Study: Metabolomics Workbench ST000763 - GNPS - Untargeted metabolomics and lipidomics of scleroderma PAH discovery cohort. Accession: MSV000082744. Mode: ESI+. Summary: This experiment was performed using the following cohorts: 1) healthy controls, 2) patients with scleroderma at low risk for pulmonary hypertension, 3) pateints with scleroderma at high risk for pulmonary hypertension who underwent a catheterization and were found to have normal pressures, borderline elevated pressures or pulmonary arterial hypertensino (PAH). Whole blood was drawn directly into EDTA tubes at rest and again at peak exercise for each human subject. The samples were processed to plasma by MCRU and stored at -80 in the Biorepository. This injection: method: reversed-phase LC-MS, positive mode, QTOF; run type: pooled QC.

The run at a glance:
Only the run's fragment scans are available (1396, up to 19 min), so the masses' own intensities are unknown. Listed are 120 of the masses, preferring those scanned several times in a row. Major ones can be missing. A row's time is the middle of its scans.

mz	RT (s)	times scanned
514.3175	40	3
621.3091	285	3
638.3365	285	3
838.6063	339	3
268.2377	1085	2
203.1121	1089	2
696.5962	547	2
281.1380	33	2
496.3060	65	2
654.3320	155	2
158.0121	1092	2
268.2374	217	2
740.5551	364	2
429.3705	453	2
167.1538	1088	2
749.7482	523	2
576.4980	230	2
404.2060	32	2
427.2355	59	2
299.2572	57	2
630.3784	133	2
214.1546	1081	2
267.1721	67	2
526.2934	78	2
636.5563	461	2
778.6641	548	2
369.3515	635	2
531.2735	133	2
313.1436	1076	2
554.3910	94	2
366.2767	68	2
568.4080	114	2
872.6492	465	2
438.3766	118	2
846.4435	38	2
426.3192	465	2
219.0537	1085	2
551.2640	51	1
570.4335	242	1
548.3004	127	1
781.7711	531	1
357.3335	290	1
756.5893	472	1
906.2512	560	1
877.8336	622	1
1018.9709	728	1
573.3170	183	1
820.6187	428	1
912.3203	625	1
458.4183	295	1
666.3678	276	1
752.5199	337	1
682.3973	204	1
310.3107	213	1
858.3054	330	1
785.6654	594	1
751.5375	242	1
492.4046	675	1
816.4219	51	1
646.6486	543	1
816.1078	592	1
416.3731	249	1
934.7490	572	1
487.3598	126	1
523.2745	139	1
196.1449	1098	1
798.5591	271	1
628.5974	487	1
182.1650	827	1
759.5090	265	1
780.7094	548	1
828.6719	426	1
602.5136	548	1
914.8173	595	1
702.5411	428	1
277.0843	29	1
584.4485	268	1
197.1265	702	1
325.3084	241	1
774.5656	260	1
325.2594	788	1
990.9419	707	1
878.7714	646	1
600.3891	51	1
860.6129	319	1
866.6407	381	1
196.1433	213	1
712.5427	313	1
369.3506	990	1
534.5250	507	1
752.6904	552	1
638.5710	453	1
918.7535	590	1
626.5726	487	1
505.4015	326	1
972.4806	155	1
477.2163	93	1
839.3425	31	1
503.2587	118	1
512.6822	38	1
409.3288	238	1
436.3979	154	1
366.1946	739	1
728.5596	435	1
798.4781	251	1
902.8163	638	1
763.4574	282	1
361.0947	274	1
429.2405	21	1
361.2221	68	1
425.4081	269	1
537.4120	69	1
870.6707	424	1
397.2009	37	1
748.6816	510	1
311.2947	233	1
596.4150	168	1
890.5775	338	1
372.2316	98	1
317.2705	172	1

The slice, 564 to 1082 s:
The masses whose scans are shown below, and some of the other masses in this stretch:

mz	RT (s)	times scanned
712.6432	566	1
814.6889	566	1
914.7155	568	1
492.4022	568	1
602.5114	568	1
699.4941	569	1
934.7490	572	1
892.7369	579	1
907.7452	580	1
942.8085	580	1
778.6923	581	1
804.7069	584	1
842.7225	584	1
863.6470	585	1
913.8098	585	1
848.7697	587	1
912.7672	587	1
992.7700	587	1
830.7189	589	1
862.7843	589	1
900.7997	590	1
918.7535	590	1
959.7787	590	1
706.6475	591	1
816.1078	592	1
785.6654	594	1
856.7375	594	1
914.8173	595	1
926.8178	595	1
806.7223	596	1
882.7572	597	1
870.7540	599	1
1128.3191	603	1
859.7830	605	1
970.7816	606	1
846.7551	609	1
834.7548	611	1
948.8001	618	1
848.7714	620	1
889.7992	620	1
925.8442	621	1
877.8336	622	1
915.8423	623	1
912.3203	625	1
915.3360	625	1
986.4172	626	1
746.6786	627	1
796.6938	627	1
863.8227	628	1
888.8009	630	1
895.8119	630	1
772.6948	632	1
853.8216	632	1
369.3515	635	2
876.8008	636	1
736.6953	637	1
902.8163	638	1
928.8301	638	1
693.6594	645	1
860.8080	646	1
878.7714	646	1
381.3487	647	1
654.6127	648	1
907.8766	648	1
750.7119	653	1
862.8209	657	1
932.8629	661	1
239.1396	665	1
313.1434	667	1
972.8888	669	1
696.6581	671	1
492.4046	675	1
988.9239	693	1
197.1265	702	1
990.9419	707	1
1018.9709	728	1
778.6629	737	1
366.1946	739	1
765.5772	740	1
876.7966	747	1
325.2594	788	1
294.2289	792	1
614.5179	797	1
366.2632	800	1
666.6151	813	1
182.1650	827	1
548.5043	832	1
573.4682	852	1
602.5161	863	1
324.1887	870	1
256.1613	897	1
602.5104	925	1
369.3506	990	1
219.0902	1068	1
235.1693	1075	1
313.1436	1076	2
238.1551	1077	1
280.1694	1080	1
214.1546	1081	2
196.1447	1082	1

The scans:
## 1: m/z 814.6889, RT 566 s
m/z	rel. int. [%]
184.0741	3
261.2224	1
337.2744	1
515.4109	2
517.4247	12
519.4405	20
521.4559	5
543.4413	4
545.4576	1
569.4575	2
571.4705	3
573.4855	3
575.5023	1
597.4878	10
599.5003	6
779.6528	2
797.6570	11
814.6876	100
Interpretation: Composition C51H92NO6+; not identified further. Estimated probability 0.97. Class: Glycerolipids.
Annotated peaks:
  261.2224 = C18H29O+
  337.2744 = C21H37O3+
  515.4109 = C33H55O4+
  517.4247 = C33H57O4+
  519.4405 = C33H59O4+
  521.4559 = C33H61O4+
  543.4413 = C35H59O4+
  545.4576 = C35H61O4+
  569.4575 = C37H61O4+
  571.4705 = C37H63O4+
  573.4855 = C37H65O4+
  575.5023 = C37H67O4+
  597.4878 = C39H65O4+
  779.6528 = C51H87O5+ (loss of H2O + NH3)
  814.6876 = C51H92NO6+ precursor

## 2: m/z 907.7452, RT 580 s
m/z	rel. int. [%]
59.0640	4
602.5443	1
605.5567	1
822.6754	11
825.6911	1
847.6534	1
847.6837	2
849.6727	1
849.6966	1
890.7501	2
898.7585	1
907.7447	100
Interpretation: Tentative composition C57H99N2O6+. This ion alone may not settle the call. Estimated probability 0.65.
Annotated peaks:
  822.6754 = C56H88NO3+
  825.6911 = C55H89N2O3+
  847.6837 = C55H91O6+ (loss of C2H8N2)
  849.6727 = C53H89N2O6+ (loss of C4H10)
  849.6966 = C55H93O6+ (loss of C2H6N2)
  890.7501 = C57H98N2O5+•
  907.7447 = C57H99N2O6+ precursor

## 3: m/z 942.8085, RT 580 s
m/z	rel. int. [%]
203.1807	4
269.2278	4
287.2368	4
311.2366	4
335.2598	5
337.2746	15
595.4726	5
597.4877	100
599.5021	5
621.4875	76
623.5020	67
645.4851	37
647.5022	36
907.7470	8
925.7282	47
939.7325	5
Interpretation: Composition C57H109NNaO7+; not identified further. This ion alone may not settle the call.

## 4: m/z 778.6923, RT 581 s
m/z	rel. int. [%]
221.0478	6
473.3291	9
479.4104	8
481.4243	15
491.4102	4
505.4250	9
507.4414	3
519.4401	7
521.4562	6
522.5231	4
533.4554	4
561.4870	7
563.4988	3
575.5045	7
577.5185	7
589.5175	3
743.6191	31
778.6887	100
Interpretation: Composition C48H92NO6+; not identified further. Estimated probability 0.92. Class: Glycerolipids.
Annotated peaks:
  479.4104 = C30H55O4+
  481.4243 = C30H57O4+
  491.4102 = C31H55O4+
  505.4250 = C32H57O4+
  507.4414 = C32H59O4+
  519.4401 = C33H59O4+
  521.4562 = C33H61O4+
  522.5231 = C34H68NO2+
  533.4554 = C34H61O4+
  561.4870 = C36H65O4+
  575.5045 = C37H67O4+
  577.5185 = C37H69O4+
  589.5175 = C38H69O4+ (loss of C10H23NO2)
  778.6887 = C48H92NO6+ precursor

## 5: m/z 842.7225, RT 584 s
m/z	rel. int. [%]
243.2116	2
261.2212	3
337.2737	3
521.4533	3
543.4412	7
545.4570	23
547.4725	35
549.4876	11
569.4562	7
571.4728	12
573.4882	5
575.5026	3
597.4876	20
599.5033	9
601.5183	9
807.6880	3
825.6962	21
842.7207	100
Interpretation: Lipid: TG 50:5 (C53H92O6, [M+NH4]+).
Annotated peaks:
  243.2116 = C18H27+
  261.2212 = C18H29O+
  337.2737 = C21H37O3+
  543.4412 = C35H59O4+
  545.4570 = C35H61O4+
  547.4725 = C35H63O4+
  549.4876 = C35H65O4+
  569.4562 = C37H61O4+
  571.4728 = C37H63O4+
  573.4882 = C37H65O4+
  575.5026 = C37H67O4+
  597.4876 = C39H65O4+
  599.5033 = C39H67O4+
  601.5183 = C39H69O4+
  807.6880 = C53H91O5+ (loss of H2O + NH3)
  825.6962 = C53H93O6+ (loss of NH3)
  842.7207 = C53H96NO6+ precursor

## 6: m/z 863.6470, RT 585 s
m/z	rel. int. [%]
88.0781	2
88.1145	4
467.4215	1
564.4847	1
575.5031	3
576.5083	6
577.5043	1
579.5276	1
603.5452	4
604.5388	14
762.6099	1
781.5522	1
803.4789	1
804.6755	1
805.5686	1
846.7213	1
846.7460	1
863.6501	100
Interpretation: Elutes with scan 5, and the two masses fit one molecule, C53H92O6, as [M+NH4]+ there and [M+K]+ here. The ion is then C53H92KO6+.
Annotated peaks:
  575.5031 = C37H67O4+
  576.5083 = C39H69K+•
  579.5276 = C39H72K+
  603.5452 = C38H76KO2+
  604.5388 = C41H73K+•
  863.6501 = C53H92KO6+ precursor

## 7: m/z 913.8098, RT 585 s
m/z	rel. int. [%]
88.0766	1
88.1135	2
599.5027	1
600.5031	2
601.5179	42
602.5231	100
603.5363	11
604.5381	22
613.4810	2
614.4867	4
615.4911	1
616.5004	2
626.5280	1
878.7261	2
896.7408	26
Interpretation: Tentative composition C58H106NO6+. What was isolated is the M+1 isotope of that ion.

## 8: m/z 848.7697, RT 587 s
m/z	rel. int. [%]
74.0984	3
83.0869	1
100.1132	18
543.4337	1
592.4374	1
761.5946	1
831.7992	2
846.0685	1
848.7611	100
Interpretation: Small ions: 100.1132 C6H14N+, 83.0869 C6H11+.

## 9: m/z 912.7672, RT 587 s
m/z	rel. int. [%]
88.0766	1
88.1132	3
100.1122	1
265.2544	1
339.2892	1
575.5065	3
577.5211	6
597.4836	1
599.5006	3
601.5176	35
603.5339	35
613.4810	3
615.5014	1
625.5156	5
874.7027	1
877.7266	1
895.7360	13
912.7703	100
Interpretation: Tentative composition C57H102NO7+.
Annotated peaks:
  575.5065 = C37H67O4+
  577.5211 = C37H69O4+
  599.5006 = C39H67O4+
  601.5176 = C39H69O4+
  603.5339 = C39H71O4+
  613.4810 = C39H65O5+
  877.7266 = C57H97O6+ (loss of H2O + NH3)
  895.7360 = C57H99O7+ (loss of NH3)
  912.7703 = C57H102NO7+ precursor

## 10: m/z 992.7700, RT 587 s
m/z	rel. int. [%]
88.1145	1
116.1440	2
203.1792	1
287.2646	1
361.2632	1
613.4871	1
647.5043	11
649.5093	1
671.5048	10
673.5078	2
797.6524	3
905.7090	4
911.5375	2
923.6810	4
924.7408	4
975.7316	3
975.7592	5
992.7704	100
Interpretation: Composition C65H102NO6+; not identified further. Estimated probability 1.00.
Annotated peaks:
  203.1792 = C15H23+
  361.2632 = C22H35NO3+•
  647.5043 = C43H67O4+
  671.5048 = C45H67O4+
  905.7090 = C61H93O5+ (loss of C4H9NO)
  924.7408 = C61H98NO5+ (loss of C4H4O)
  992.7704 = C65H102NO6+ precursor

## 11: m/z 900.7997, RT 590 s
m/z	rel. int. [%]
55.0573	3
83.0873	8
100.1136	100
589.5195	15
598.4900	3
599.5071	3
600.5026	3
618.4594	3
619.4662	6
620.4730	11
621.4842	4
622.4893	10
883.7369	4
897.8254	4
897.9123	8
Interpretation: Composition C57H106NO6+; not identified further. This scan alone may not settle the call.

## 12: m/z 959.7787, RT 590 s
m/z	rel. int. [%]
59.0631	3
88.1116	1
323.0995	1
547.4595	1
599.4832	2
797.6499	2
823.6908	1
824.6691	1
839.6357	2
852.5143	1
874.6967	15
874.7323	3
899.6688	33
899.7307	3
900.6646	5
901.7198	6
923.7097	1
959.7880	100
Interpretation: Tentative composition C61H103N2O6+. This ion alone may not settle the call.

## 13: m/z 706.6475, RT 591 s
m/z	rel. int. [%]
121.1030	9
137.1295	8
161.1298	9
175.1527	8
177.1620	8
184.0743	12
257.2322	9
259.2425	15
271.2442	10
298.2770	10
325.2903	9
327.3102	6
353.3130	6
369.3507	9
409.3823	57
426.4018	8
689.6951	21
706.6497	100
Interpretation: Likely formula C48H80O2 ([M+NH4]+, ion C48H84NO2+). Estimated probability 0.79. Class: Steroids and steroid derivatives.
Annotated peaks:
  259.2425 = C19H31+
  271.2442 = C20H31+
  298.2770 = C18H36NO2+
  325.2903 = C24H37+
  369.3507 = C27H45+
  409.3823 = C30H49+
  706.6497 = C48H84NO2+ precursor
Chance of each structure for C48H80O2 [M+NH4]+:
  0.40 CCCCCC=CCC=CCCCCCCCCCC(=O)OC1CCC2(C)C(=CCC3C2CCC2(C)C(C(C)C=CC(C)C(C)C)CCC32)C1
  0.06 C=C(C)C1CCC2(C)CCC3(C)C(CCC4C5(C)CCC(OC(=O)CCCCCCCC=CCC=CCCCCC)C(C)(C)C5CCC43C)C12
  0.03 SE 28:1/20:3, CCCCCC=CCC=CCC=CCCCCCCC(=O)OC1CCC2(C)C(=CCC3C2CCC2(C)C(C(C)CCC(C)C(C)C)CCC32)C1
  0.51 not listed

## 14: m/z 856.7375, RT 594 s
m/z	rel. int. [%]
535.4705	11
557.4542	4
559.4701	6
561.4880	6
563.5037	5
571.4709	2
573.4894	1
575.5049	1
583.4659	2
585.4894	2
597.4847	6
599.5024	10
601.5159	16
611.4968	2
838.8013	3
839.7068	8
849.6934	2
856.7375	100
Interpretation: Composition C54H98NO6+; not identified further. Estimated probability 1.00. Class: Glycerolipids.
Annotated peaks:
  535.4705 = C34H63O4+
  557.4542 = C36H61O4+
  559.4701 = C36H63O4+
  561.4880 = C36H65O4+
  563.5037 = C36H67O4+
  571.4709 = C37H63O4+
  573.4894 = C37H65O4+
  575.5049 = C37H67O4+
  585.4894 = C38H65O4+
  599.5024 = C39H67O4+
  856.7375 = C54H98NO6+ precursor

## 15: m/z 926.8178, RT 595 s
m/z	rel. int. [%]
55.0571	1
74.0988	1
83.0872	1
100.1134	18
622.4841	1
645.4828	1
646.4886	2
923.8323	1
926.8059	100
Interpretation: Tentative composition C59H108NO6+. This scan alone may not settle the call. Estimated probability 0.77.

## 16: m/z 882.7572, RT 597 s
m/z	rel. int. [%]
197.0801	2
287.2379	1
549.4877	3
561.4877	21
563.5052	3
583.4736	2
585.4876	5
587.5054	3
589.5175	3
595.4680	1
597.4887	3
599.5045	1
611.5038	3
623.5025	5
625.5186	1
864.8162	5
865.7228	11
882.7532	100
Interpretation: Tentative composition C56H100NO6+. Estimated probability 0.75.
Annotated peaks:
  197.0801 = C10H13O4+
  287.2379 = C20H31O+
  549.4877 = C35H65O4+
  561.4877 = C36H65O4+
  563.5052 = C36H67O4+
  583.4736 = C38H63O4+
  585.4876 = C38H65O4+
  587.5054 = C38H67O4+
  589.5175 = C38H69O4+
  597.4887 = C39H65O4+
  599.5045 = C39H67O4+
  611.5038 = C40H67O4+
  623.5025 = C41H67O4+
  625.5186 = C41H69O4+
  882.7532 = C56H100NO6+ precursor

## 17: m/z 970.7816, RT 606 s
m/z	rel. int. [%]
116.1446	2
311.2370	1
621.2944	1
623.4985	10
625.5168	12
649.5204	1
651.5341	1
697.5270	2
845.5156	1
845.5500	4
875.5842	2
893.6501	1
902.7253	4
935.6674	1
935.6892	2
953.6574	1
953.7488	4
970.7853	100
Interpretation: Composition C63H104NO6+; not identified further. Estimated probability 0.95. Class: Glycerolipids. This scan alone may not settle the call.
Annotated peaks:
  311.2370 = C22H31O+
  625.5168 = C41H69O4+
  649.5204 = C43H69O4+
  651.5341 = C43H71O4+
  697.5270 = C43H71NO6+•
  902.7253 = C58H96NO6+ (loss of C5H8)
  970.7853 = C63H104NO6+ precursor

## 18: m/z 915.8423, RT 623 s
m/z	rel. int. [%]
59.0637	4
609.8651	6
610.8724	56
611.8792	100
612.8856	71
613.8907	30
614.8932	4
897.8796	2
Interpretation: Tentative composition C59H111O6+. This ion alone may not settle the call.

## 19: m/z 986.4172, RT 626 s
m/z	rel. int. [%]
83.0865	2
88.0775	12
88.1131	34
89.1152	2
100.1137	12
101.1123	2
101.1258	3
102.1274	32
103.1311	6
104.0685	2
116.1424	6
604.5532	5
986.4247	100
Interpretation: Small ions: 102.1274 C6H16N+, 88.1131 C5H14N+, 83.0865 C6H11+.

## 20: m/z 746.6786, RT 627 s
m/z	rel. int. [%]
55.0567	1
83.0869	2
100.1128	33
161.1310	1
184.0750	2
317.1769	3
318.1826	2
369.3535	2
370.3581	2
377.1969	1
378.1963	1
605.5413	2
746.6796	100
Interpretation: Tentative composition C51H88NO2+. Estimated probability 0.79.
Annotated peaks:
  184.0750 = C12H10NO+
  369.3535 = C27H45+
  746.6796 = C51H88NO2+ precursor

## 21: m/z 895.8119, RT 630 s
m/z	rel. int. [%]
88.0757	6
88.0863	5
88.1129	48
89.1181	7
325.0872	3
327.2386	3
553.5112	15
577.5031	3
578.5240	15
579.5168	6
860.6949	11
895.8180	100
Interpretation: Small ions: 88.1129 C5H14N+, 88.0863 C3H10N3+, 88.0757 C4H10NO+.

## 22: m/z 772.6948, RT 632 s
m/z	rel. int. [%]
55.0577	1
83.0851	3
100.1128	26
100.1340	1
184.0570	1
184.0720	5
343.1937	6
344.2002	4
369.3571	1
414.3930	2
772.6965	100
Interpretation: Small ions: 100.1128 C6H14N+, 83.0851 C6H11+.

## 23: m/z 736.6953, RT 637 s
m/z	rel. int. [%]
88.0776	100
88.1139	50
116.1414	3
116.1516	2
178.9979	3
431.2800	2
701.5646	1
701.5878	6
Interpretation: Tentative composition C50H90NO2+. This scan alone may not settle the call.

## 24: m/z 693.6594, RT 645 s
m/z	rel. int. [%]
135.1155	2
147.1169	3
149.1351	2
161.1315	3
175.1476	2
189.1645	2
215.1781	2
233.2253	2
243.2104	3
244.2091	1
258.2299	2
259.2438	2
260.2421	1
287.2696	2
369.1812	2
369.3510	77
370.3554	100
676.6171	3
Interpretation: Tentative composition C48H85O2+.

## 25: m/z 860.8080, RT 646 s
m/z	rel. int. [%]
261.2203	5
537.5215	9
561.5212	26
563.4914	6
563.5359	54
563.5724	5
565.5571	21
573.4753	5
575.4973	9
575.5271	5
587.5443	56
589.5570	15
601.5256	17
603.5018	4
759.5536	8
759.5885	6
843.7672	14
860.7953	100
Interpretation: Composition C55H106NO5+; not identified further. This scan alone may not settle the call.

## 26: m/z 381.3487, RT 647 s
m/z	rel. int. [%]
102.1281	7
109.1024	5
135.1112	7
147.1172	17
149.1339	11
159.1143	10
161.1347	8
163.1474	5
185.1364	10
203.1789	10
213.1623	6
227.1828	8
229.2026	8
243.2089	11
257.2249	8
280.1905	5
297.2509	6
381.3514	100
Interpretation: Small ions: 149.1339 C11H17+, 147.1172 C11H15+, 109.1024 C8H13+, 102.1281 C6H16N+. Ranked ion formulas (unconfirmed): C23H45N2O2+ 0.21.

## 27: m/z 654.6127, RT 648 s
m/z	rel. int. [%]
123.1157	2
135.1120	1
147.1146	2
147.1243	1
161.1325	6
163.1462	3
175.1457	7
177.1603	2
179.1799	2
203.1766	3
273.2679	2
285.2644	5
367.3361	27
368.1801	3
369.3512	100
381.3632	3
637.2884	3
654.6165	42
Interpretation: Tentatively the lipid CE 17:1 (C44H76O2, [M+NH4]+). This scan alone may not settle the call. Estimated probability 0.54.
Annotated peaks:
  161.1325 = C12H17+
  367.3361 = C27H43+
  369.3512 = C27H45+
  654.6165 = C44H80NO2+ precursor

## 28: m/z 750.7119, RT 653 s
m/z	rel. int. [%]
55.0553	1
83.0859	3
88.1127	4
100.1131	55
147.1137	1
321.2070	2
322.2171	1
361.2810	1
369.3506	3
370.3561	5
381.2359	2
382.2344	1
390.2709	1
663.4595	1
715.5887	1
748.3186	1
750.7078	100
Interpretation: Small ions: 100.1131 C6H14N+, 88.1127 C5H14N+, 83.0859 C6H11+.

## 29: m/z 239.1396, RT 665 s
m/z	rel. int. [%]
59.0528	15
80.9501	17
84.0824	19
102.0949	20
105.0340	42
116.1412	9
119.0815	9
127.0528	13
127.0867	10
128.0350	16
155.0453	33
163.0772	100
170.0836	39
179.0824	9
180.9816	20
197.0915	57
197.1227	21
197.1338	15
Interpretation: Small ions: 155.0453 C6H7N2O3+, 128.0350 C5H6NO3+, 119.0815 C4H11N2O2+.

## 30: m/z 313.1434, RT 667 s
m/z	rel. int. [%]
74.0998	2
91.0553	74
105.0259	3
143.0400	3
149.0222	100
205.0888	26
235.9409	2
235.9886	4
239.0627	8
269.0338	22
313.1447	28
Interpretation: Composition C19H21O4+; not identified further. This scan alone may not settle the call.

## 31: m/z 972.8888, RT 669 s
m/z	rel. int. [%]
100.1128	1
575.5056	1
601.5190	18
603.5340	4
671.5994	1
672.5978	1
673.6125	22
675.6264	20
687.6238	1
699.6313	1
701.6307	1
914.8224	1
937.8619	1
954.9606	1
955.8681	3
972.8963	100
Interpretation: Likely formula C62H114O6 ([M+NH4]+, ion C62H118NO6+). Estimated probability 0.99.
Annotated peaks:
  575.5056 = C37H67O4+
  601.5190 = C39H69O4+
  603.5340 = C39H71O4+
  673.6125 = C44H81O4+
  675.6264 = C44H83O4+
  699.6313 = C46H83O4+
  914.8224 = C58H108NO6+ (loss of C4H10)
  955.8681 = C62H115O6+ (loss of NH3)
  972.8963 = C62H118NO6+ precursor

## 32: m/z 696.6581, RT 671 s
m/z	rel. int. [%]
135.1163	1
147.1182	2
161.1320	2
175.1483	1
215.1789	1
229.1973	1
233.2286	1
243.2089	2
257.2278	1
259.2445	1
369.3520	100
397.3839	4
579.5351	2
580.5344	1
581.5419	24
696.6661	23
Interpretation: Tentatively the lipid CE 20:1 (C47H82O2, [M+NH4]+). Estimated probability 0.93.
Annotated peaks:
  369.3520 = C27H45+
  696.6661 = C47H86NO2+ precursor

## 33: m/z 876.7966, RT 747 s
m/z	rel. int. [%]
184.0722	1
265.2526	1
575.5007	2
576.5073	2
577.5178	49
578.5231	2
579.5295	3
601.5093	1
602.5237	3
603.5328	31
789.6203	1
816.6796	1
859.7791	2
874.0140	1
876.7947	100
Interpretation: Lipid: TG 52:2 (C55H102O6, [M+NH4]+).
Annotated peaks:
  575.5007 = C37H67O4+
  577.5178 = C37H69O4+
  603.5328 = C39H71O4+
  876.7947 = C55H106NO6+ precursor

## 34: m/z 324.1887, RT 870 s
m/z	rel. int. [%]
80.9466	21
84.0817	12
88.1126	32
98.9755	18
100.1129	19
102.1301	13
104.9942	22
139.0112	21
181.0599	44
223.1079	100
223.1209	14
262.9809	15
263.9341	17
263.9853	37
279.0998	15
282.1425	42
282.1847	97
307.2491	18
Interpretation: Precursor loses C3H6 to 282.1425. Small ions: 100.1129 C6H14N+, 88.1126 C5H14N+, 84.0817 C5H10N+.

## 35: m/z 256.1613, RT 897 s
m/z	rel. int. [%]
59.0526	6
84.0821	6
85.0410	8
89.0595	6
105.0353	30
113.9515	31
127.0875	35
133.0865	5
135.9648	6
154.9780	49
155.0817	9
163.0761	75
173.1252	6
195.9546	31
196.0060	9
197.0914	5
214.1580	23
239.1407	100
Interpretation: Small ions: 89.0595 C4H9O2+.

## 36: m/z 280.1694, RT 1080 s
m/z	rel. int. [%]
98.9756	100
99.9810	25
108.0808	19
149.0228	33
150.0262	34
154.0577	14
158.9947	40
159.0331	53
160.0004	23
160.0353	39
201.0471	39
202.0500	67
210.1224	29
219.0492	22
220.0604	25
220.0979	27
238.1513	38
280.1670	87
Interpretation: Small ions: 108.0808 C7H10N+.

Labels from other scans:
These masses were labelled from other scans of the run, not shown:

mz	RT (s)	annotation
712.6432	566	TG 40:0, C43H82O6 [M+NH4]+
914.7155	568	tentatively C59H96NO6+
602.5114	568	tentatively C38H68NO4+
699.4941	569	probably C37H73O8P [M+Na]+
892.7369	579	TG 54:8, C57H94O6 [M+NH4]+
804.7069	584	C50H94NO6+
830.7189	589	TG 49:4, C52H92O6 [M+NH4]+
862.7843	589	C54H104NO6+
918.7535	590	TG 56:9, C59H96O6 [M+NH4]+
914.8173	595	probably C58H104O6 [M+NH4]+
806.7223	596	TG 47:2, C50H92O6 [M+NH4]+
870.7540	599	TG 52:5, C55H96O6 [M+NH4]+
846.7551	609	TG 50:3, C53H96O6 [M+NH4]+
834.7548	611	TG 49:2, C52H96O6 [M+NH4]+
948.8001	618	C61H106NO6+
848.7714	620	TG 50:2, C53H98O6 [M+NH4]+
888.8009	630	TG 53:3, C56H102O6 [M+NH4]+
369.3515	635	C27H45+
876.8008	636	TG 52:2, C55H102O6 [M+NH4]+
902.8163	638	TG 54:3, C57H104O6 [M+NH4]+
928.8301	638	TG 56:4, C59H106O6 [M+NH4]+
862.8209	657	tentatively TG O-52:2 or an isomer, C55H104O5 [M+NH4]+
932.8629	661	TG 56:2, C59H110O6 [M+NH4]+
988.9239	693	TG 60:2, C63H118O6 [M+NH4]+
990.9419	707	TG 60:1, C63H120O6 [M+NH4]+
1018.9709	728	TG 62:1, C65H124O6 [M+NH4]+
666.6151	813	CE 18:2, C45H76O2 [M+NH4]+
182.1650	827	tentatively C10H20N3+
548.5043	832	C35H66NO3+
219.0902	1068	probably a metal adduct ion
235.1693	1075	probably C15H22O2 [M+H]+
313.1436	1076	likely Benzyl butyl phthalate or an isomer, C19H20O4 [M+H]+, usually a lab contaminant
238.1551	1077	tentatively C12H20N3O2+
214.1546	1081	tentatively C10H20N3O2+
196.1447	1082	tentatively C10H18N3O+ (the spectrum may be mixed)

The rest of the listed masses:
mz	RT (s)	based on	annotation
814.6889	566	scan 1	C51H92NO6+
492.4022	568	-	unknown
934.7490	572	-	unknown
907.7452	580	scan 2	tentatively C57H99N2O6+
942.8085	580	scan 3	probably C57H109NNaO7+
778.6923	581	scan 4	C48H92NO6+
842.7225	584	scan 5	TG 50:5, C53H92O6 [M+NH4]+
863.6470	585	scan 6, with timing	probably [M+K]+ of the molecule that gives 842.7225 (TG 50:5)
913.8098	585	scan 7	perhaps an isotope peak of C58H106NO6+
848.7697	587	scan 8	unknown
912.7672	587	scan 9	tentatively C57H102NO7+
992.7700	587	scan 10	C65H102NO6+
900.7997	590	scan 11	probably C57H106NO6+
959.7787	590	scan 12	tentatively C61H103N2O6+
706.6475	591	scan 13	probably C48H80O2 [M+NH4]+
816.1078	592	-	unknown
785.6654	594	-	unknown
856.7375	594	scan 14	C54H98NO6+
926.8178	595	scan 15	tentatively C59H108NO6+
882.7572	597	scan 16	tentatively C56H100NO6+
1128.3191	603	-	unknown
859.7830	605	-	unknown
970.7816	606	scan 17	probably C63H104NO6+
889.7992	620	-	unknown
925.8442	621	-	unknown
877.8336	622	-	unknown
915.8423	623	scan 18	tentatively C59H111O6+
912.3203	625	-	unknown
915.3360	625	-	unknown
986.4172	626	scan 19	unknown
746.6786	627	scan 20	tentatively C51H88NO2+
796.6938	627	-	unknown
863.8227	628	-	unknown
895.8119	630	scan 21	unknown
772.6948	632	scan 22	unknown
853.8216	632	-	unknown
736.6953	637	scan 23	tentatively C50H90NO2+
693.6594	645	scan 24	tentatively C48H85O2+
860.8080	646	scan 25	probably C55H106NO5+
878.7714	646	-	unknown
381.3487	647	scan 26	unknown
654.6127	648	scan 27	tentatively CE 17:1, C44H76O2 [M+NH4]+
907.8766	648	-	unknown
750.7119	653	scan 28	unknown
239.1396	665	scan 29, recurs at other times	unknown (perhaps background, or a peak's tail)
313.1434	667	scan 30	probably C19H21O4+
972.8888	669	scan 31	probably C62H114O6 [M+NH4]+
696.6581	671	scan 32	tentatively CE 20:1, C47H82O2 [M+NH4]+
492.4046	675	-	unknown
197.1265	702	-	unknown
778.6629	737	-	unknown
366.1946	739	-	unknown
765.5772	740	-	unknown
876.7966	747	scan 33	TG 52:2, C55H102O6 [M+NH4]+
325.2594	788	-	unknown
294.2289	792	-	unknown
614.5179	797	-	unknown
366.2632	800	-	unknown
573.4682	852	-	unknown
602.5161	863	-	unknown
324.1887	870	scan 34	unknown
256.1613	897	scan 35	unknown
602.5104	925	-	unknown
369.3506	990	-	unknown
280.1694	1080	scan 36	unknown

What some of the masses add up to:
- At 584 s, 2 masses probably come from one molecule, TG 50:5 (C53H92O6): 842.7225 [M+NH4]+ and 863.6470 [M+K]+.